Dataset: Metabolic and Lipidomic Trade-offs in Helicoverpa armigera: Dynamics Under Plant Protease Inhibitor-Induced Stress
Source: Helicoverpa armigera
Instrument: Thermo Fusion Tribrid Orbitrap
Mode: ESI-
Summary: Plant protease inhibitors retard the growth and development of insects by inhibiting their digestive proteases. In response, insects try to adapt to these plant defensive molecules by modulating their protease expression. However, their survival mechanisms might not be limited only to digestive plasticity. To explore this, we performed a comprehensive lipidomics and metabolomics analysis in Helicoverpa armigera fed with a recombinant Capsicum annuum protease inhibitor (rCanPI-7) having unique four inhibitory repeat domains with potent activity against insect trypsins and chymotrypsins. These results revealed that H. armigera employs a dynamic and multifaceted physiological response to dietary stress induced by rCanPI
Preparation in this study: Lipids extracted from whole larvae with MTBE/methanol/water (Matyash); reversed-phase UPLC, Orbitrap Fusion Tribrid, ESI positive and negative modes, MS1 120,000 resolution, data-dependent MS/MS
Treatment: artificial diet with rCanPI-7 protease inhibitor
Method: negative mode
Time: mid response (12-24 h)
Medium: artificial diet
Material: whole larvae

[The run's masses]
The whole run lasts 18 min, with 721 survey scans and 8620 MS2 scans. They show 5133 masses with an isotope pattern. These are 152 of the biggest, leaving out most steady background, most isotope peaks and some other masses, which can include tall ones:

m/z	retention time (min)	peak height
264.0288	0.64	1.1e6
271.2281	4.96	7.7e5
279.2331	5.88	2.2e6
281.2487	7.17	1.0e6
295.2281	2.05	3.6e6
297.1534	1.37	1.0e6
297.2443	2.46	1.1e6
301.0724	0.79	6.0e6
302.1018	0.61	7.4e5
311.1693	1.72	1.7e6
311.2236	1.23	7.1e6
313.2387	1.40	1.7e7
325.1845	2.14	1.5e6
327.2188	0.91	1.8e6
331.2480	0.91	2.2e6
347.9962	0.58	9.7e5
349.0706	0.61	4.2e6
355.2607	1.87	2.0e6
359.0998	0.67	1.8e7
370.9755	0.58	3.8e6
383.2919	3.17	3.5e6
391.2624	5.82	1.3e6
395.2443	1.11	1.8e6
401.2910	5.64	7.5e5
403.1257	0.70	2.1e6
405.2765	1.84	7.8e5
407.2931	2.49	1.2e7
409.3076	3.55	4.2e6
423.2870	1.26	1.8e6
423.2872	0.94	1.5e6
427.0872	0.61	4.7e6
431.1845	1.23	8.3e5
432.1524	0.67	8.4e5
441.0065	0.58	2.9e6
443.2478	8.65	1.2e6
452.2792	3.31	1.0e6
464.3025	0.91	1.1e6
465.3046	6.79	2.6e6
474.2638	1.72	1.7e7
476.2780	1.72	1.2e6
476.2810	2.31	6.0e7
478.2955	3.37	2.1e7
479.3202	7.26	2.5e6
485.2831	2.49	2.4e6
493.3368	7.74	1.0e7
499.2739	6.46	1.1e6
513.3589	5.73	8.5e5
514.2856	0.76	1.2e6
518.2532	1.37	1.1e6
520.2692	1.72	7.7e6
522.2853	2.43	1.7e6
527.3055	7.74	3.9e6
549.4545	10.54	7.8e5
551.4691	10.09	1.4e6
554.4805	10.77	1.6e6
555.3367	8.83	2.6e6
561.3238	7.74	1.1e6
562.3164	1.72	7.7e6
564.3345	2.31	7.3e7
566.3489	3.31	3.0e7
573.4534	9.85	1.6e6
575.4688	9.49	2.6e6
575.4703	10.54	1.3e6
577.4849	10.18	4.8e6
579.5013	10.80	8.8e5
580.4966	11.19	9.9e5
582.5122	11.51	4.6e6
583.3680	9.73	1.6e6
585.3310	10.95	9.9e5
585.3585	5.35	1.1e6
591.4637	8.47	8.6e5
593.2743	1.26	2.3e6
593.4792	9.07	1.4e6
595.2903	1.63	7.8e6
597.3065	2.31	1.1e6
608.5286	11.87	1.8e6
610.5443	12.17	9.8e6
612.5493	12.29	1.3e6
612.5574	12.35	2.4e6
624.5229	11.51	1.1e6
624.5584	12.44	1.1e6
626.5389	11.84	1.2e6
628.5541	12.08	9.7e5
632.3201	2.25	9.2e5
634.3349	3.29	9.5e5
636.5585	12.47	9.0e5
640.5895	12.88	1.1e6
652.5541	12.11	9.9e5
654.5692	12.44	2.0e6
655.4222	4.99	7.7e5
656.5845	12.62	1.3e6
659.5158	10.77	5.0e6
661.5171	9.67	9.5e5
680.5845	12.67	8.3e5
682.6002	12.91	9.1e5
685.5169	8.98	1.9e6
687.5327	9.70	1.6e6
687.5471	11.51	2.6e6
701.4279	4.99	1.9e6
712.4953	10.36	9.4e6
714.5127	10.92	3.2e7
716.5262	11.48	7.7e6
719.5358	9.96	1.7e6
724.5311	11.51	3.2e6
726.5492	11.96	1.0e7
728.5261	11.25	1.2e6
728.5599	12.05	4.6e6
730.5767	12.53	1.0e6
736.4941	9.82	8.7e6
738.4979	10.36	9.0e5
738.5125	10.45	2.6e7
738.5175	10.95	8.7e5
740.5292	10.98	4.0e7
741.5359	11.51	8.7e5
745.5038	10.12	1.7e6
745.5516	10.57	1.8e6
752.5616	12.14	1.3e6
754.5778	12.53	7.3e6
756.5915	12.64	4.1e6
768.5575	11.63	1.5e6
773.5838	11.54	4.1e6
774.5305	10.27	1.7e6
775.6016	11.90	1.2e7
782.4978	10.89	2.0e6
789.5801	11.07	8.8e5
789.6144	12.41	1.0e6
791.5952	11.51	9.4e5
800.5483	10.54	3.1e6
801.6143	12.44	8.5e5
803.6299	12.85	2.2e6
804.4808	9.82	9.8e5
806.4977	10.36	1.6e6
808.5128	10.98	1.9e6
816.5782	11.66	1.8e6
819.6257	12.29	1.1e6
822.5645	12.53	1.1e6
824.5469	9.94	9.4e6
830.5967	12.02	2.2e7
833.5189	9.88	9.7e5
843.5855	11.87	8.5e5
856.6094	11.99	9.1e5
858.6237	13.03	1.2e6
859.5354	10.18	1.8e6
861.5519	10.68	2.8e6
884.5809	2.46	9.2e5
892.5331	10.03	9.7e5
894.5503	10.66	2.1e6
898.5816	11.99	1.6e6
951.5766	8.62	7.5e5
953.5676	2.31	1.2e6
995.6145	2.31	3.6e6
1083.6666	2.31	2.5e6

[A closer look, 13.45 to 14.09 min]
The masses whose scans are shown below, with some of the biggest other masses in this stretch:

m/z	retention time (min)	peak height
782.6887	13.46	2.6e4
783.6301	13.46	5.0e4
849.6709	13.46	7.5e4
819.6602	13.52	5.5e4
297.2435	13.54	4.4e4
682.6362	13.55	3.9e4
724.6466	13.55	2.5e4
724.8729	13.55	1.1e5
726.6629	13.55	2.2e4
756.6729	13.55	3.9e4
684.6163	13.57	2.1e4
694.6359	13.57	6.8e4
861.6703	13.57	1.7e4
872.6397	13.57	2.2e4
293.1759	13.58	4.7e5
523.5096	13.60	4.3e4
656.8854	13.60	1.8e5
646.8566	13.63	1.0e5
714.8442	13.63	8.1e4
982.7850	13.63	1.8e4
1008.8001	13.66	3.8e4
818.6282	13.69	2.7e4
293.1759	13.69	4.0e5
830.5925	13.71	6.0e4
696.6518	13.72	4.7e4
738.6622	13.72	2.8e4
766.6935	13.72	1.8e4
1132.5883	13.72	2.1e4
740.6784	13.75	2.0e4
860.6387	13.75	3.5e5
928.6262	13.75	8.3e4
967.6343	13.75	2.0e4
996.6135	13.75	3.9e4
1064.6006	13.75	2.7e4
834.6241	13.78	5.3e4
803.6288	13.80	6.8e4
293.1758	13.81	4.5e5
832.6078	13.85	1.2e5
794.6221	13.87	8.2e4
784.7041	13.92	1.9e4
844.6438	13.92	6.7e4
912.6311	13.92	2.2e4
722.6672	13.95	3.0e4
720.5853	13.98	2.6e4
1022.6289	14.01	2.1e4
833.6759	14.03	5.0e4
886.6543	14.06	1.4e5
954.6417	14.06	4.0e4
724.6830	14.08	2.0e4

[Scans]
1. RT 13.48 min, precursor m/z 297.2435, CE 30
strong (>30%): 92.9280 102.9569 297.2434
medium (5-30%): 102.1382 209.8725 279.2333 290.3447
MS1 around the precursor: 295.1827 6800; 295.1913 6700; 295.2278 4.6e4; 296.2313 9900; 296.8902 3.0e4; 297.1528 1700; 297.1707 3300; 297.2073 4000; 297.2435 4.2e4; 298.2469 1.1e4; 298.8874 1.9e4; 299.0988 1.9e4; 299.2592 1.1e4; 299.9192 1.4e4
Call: Reads as inorganic or metal-containing ion.

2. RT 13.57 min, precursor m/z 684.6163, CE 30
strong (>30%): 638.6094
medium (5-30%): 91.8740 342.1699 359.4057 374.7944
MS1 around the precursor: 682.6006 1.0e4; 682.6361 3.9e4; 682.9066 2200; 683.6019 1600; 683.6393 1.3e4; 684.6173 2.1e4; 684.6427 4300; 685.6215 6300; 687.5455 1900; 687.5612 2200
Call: The ion is C41H82NO6-.
Assigned peaks:
m/z 638.6094 C40H80NO4-

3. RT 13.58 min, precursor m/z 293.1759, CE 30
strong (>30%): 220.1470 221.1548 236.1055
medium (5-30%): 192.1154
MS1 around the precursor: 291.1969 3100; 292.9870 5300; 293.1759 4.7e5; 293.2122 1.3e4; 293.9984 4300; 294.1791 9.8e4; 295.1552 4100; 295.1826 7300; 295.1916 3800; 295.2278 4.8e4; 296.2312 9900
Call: Precursor ion composition C17H25O4-; no structure assigned.
Assigned peaks:
m/z 220.1470 C14H20O2-•
m/z 221.1548 C14H21O2-
m/z 236.1055 C13H16O4-•

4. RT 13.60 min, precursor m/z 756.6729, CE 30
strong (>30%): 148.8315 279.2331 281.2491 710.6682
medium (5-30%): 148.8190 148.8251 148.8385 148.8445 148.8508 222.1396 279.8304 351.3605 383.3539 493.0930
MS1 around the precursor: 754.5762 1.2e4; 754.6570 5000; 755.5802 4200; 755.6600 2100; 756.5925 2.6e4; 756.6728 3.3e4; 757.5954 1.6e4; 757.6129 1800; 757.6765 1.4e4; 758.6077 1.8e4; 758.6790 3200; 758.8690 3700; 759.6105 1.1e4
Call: Losses from the precursor: CH2O2 to 710.6682. Candidate ion formulas, none certain: C45H90NO7- 0.87. Assuming C45H90NO7-: fragment formulas: 710.6682 C44H88NO5-, 383.3539 C24H47O3-, 281.2491 C18H33O2-, 279.2331 C18H31O2-.

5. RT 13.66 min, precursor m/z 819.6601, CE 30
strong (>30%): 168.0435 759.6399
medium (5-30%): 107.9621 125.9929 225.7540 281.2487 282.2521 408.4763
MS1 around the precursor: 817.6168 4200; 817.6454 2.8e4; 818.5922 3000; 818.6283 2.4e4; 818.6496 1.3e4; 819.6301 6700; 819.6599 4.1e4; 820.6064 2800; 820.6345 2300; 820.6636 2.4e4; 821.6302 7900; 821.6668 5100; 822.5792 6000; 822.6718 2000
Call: sphingomyelin; SM 39:0;O2; C44H91N2O6P; [M+HCOO]-. Sum composition; the individual chains are not resolved.
Assigned peaks:
m/z 168.0435 C4H11NO4P-
m/z 281.2487 C18H33O2-
m/z 759.6399 C43H88N2O6P-

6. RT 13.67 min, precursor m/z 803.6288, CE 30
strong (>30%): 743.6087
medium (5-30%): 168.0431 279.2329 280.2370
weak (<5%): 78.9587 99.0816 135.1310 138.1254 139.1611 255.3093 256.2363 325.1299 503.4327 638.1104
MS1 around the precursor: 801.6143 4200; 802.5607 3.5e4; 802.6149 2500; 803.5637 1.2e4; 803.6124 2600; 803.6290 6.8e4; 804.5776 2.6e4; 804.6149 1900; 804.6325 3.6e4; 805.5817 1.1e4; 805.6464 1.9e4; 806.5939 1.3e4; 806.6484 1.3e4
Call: SM 38:1;O2, C43H87N2O6P, [M+HCOO]-; sphingomyelin by its class-specific fragments.
Assigned peaks:
m/z 78.9587 O3P-
m/z 168.0431 C4H11NO4P-
m/z 279.2329 C18H31O2-
m/z 743.6087 C42H84N2O6P-

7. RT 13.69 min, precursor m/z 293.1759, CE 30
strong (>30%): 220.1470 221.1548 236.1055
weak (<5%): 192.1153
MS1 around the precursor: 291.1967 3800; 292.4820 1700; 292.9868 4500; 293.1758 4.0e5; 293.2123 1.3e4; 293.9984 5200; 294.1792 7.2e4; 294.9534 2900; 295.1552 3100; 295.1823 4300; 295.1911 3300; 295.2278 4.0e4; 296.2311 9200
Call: Formula C17H26O4 ([M-H]-), rings plus double bonds: 5. No structure assigned.
Assigned peaks:
m/z 220.1470 C14H20O2-•
m/z 221.1548 C14H21O2-
m/z 236.1055 C13H16O4-•

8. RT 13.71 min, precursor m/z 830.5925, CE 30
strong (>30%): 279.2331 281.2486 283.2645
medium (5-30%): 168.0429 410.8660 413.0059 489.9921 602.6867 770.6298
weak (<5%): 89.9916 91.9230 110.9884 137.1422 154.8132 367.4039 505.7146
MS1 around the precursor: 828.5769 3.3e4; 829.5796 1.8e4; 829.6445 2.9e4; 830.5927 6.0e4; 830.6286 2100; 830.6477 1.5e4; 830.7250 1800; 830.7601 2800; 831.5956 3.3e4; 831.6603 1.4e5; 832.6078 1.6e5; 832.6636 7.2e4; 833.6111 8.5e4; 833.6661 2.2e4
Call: Ion C45H85NO10P-, likely [M+HCOO]- of C44H84NO8P; structure open.
Assigned peaks:
m/z 168.0429 C4H11NO4P-
m/z 279.2331 C18H31O2-
m/z 281.2486 C18H33O2-
m/z 283.2645 C18H35O2-

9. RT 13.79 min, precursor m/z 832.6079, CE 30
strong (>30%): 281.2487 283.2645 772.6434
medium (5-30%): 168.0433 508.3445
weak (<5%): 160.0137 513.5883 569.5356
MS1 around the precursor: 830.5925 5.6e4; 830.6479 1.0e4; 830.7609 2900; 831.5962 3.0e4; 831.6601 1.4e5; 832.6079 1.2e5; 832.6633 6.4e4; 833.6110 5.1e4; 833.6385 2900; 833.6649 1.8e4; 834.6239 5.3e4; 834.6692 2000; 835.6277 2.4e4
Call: Lipid PC 36:1 (C44H86NO8P, [M+HCOO]-); chains and positions are not fixed.
Assigned peaks:
m/z 168.0433 C4H11NO4P-
m/z 281.2487 C18H33O2-
m/z 283.2645 C18H35O2-

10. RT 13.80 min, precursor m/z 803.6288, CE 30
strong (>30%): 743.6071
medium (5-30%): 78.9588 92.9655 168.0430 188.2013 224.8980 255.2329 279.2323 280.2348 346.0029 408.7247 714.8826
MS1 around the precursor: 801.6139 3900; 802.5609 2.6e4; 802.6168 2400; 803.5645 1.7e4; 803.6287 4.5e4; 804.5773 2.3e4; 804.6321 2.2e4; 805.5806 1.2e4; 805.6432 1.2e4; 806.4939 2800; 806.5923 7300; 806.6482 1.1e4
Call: sphingomyelin; SM 38:1;O2; C43H87N2O6P; [M+HCOO]-.
Assigned peaks:
m/z 78.9588 O3P-
m/z 168.0430 C4H11NO4P-
m/z 188.2013 C11H26NO-
m/z 255.2329 C16H31O2-
m/z 279.2323 C18H31O2-
m/z 743.6071 C42H84N2O6P-

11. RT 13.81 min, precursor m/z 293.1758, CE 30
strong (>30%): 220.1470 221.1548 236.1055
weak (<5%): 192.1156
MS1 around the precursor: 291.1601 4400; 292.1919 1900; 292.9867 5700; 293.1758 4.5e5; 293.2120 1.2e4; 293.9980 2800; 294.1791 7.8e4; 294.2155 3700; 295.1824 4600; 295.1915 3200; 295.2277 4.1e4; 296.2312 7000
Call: The ion is best explained as C17H25O4-.
Assigned peaks:
m/z 220.1470 C14H20O2-•
m/z 221.1548 C14H21O2-
m/z 236.1055 C13H16O4-•

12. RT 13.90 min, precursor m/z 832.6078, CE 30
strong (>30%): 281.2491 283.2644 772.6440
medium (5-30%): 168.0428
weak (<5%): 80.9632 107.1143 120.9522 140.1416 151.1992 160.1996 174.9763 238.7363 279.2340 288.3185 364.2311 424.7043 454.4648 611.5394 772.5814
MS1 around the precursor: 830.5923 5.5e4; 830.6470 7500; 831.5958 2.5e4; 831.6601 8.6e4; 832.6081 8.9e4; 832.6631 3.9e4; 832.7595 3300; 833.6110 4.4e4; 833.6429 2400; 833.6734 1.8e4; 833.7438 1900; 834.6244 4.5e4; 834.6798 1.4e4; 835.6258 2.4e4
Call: phosphatidylcholine; PC 18:0_18:1; C44H86NO8P; [M+HCOO]-. Double-bond positions are not determined.
Assigned peaks:
m/z 168.0428 C4H11NO4P-
m/z 279.2340 C18H31O2-
m/z 281.2491 C18H33O2-
m/z 283.2644 C18H35O2-
m/z 454.4648 C29H60NO2-

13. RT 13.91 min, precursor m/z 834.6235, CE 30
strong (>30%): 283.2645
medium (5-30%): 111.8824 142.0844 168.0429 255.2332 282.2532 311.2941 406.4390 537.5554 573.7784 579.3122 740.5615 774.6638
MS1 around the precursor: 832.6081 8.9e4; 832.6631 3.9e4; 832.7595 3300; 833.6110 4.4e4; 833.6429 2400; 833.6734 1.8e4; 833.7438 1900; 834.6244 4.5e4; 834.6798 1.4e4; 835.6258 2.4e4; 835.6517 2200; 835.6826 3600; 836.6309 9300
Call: A weak lead: PC 36:0, C44H88NO8P, [M+HCOO]-. This scan alone may not settle the call.
Assigned peaks:
m/z 168.0429 C4H11NO4P-
m/z 255.2332 C16H31O2-
m/z 283.2645 C18H35O2-
m/z 740.5615 C42H79NO7P-

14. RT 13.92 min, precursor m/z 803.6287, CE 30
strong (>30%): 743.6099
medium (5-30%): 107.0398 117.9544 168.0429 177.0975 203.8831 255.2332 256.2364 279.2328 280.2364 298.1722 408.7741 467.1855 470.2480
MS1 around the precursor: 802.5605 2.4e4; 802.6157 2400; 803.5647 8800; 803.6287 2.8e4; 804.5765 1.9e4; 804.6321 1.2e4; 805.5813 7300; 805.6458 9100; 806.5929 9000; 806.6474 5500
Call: Fragments are those of a sphingomyelin. Mass fits SM 38:1;O2, C43H87N2O6P, as [M+HCOO]-.
Assigned peaks:
m/z 168.0429 C4H11NO4P-
m/z 255.2332 C16H31O2-
m/z 279.2328 C18H31O2-
m/z 743.6099 C42H84N2O6P-

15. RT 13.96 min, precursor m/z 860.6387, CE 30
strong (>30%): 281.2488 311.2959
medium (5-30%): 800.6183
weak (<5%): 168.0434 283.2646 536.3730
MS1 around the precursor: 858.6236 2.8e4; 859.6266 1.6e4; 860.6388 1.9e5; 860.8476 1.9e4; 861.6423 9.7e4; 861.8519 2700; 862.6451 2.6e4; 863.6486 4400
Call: Level 3: PC 18:1_20:0 | C46H90NO8P | [M+HCOO]-.
Assigned peaks:
m/z 281.2488 C18H33O2-
m/z 311.2959 C20H39O2-
m/z 536.3730 C27H55NO7P-
m/z 800.6183 C45H87NO8P-

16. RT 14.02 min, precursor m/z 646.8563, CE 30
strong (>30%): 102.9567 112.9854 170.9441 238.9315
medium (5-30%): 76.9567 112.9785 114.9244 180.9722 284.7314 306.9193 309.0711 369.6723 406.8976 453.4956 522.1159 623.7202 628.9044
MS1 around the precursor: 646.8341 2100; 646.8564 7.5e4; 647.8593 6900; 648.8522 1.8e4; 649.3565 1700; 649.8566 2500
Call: Reads as inorganic or metal-containing ion.

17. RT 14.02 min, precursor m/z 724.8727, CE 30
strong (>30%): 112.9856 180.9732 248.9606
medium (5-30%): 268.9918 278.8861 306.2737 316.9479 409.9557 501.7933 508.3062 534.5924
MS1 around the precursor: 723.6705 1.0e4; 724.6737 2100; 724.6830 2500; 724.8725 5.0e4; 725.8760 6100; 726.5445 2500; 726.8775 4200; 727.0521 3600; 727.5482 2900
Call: Probably not a sample metabolite as such: salt cluster ion, C11H7O18F6Na8-.

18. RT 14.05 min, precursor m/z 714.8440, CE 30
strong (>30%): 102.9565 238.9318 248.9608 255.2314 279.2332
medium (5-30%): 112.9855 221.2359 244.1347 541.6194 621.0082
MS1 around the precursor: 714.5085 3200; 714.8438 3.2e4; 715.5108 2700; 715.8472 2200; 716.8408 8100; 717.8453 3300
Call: Probably not a sample metabolite as such: salt cluster ion, C10H10O20ClNa10-. This scan alone may not settle the call.

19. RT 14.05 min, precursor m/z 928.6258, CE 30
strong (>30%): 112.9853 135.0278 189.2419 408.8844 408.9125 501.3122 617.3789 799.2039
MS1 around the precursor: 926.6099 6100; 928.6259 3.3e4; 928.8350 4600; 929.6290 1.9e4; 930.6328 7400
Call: Appears at about the same time as scan 15, and the two masses fit one molecule, C46H90NO8P, as [M+HCOO]- there and [M+HCOO+HCOONa]- here. That would make the ion C48H92NNaO12P-.

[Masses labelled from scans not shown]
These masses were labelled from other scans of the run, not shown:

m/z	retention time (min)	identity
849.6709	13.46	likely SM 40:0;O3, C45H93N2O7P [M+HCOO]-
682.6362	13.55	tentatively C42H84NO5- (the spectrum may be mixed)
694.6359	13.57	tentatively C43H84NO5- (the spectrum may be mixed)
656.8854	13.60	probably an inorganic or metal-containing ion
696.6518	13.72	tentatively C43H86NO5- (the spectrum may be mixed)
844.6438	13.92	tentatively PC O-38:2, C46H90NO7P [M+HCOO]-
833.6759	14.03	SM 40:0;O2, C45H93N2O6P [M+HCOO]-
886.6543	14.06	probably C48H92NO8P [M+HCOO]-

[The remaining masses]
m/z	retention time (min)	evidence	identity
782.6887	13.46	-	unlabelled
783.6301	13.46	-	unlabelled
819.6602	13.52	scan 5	SM 39:0;O2, C44H91N2O6P [M+HCOO]-
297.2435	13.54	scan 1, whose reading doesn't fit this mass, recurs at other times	unlabelled (perhaps background, or a peak's tail)
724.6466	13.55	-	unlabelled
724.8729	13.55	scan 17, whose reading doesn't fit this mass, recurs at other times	unlabelled (perhaps background, or a peak's tail)
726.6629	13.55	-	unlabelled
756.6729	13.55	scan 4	unlabelled
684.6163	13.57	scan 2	C41H82NO6-
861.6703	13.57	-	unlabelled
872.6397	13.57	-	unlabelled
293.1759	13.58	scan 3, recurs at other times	C17H25O4- (perhaps background, or a peak's tail)
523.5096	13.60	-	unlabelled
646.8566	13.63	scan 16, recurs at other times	probably an inorganic or metal-containing ion (perhaps background, or a peak's tail)
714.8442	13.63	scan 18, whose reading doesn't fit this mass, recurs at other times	unlabelled (perhaps background, or a peak's tail)
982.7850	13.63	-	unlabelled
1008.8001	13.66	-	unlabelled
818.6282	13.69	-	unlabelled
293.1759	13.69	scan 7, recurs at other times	probably C17H26O4 [M-H]- (perhaps background, or a peak's tail)
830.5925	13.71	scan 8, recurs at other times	probably C44H84NO8P [M+HCOO]- (perhaps background, or a peak's tail)
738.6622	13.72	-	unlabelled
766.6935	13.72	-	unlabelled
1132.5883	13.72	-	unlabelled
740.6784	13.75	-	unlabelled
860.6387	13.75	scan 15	PC 18:1_20:0, C46H90NO8P [M+HCOO]-
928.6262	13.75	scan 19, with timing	probably [M+HCOO+HCOONa]- of the molecule that gives 860.6387 (PC 18:1_20:0)
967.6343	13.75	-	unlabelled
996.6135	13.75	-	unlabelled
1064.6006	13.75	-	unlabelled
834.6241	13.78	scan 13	tentatively PC 36:0, C44H88NO8P [M+HCOO]-
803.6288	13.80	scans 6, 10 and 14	SM 38:1;O2, C43H87N2O6P [M+HCOO]-
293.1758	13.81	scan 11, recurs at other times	C17H25O4- (perhaps background, or a peak's tail)
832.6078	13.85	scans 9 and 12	PC 36:1, C44H86NO8P [M+HCOO]-
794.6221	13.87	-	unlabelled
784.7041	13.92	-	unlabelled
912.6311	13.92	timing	probably [M+HCOO+HCOONa]- of the molecule that gives 844.6438 (tentatively PC O-38:2)
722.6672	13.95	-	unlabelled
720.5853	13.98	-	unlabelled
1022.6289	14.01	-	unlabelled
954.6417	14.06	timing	probably [M+HCOO+HCOONa]- of the molecule that gives 886.6543 (C48H92NO8P)
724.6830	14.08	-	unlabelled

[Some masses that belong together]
- At 13.75 min, 2 masses probably come from one molecule, PC 18:1_20:0 (C46H90NO8P): 860.6387 [M+HCOO]- and 928.6262 [M+HCOO+HCOONa]-.
- At 13.92 min, 2 masses probably come from one molecule, tentatively PC O-38:2 (C46H90NO7P): 844.6438 [M+HCOO]- and 912.6311 [M+HCOO+HCOONa]-.
- At 14.06 min, 2 masses probably come from one molecule, C48H92NO8P: 886.6543 [M+HCOO]- and 954.6417 [M+HCOO+HCOONa]-.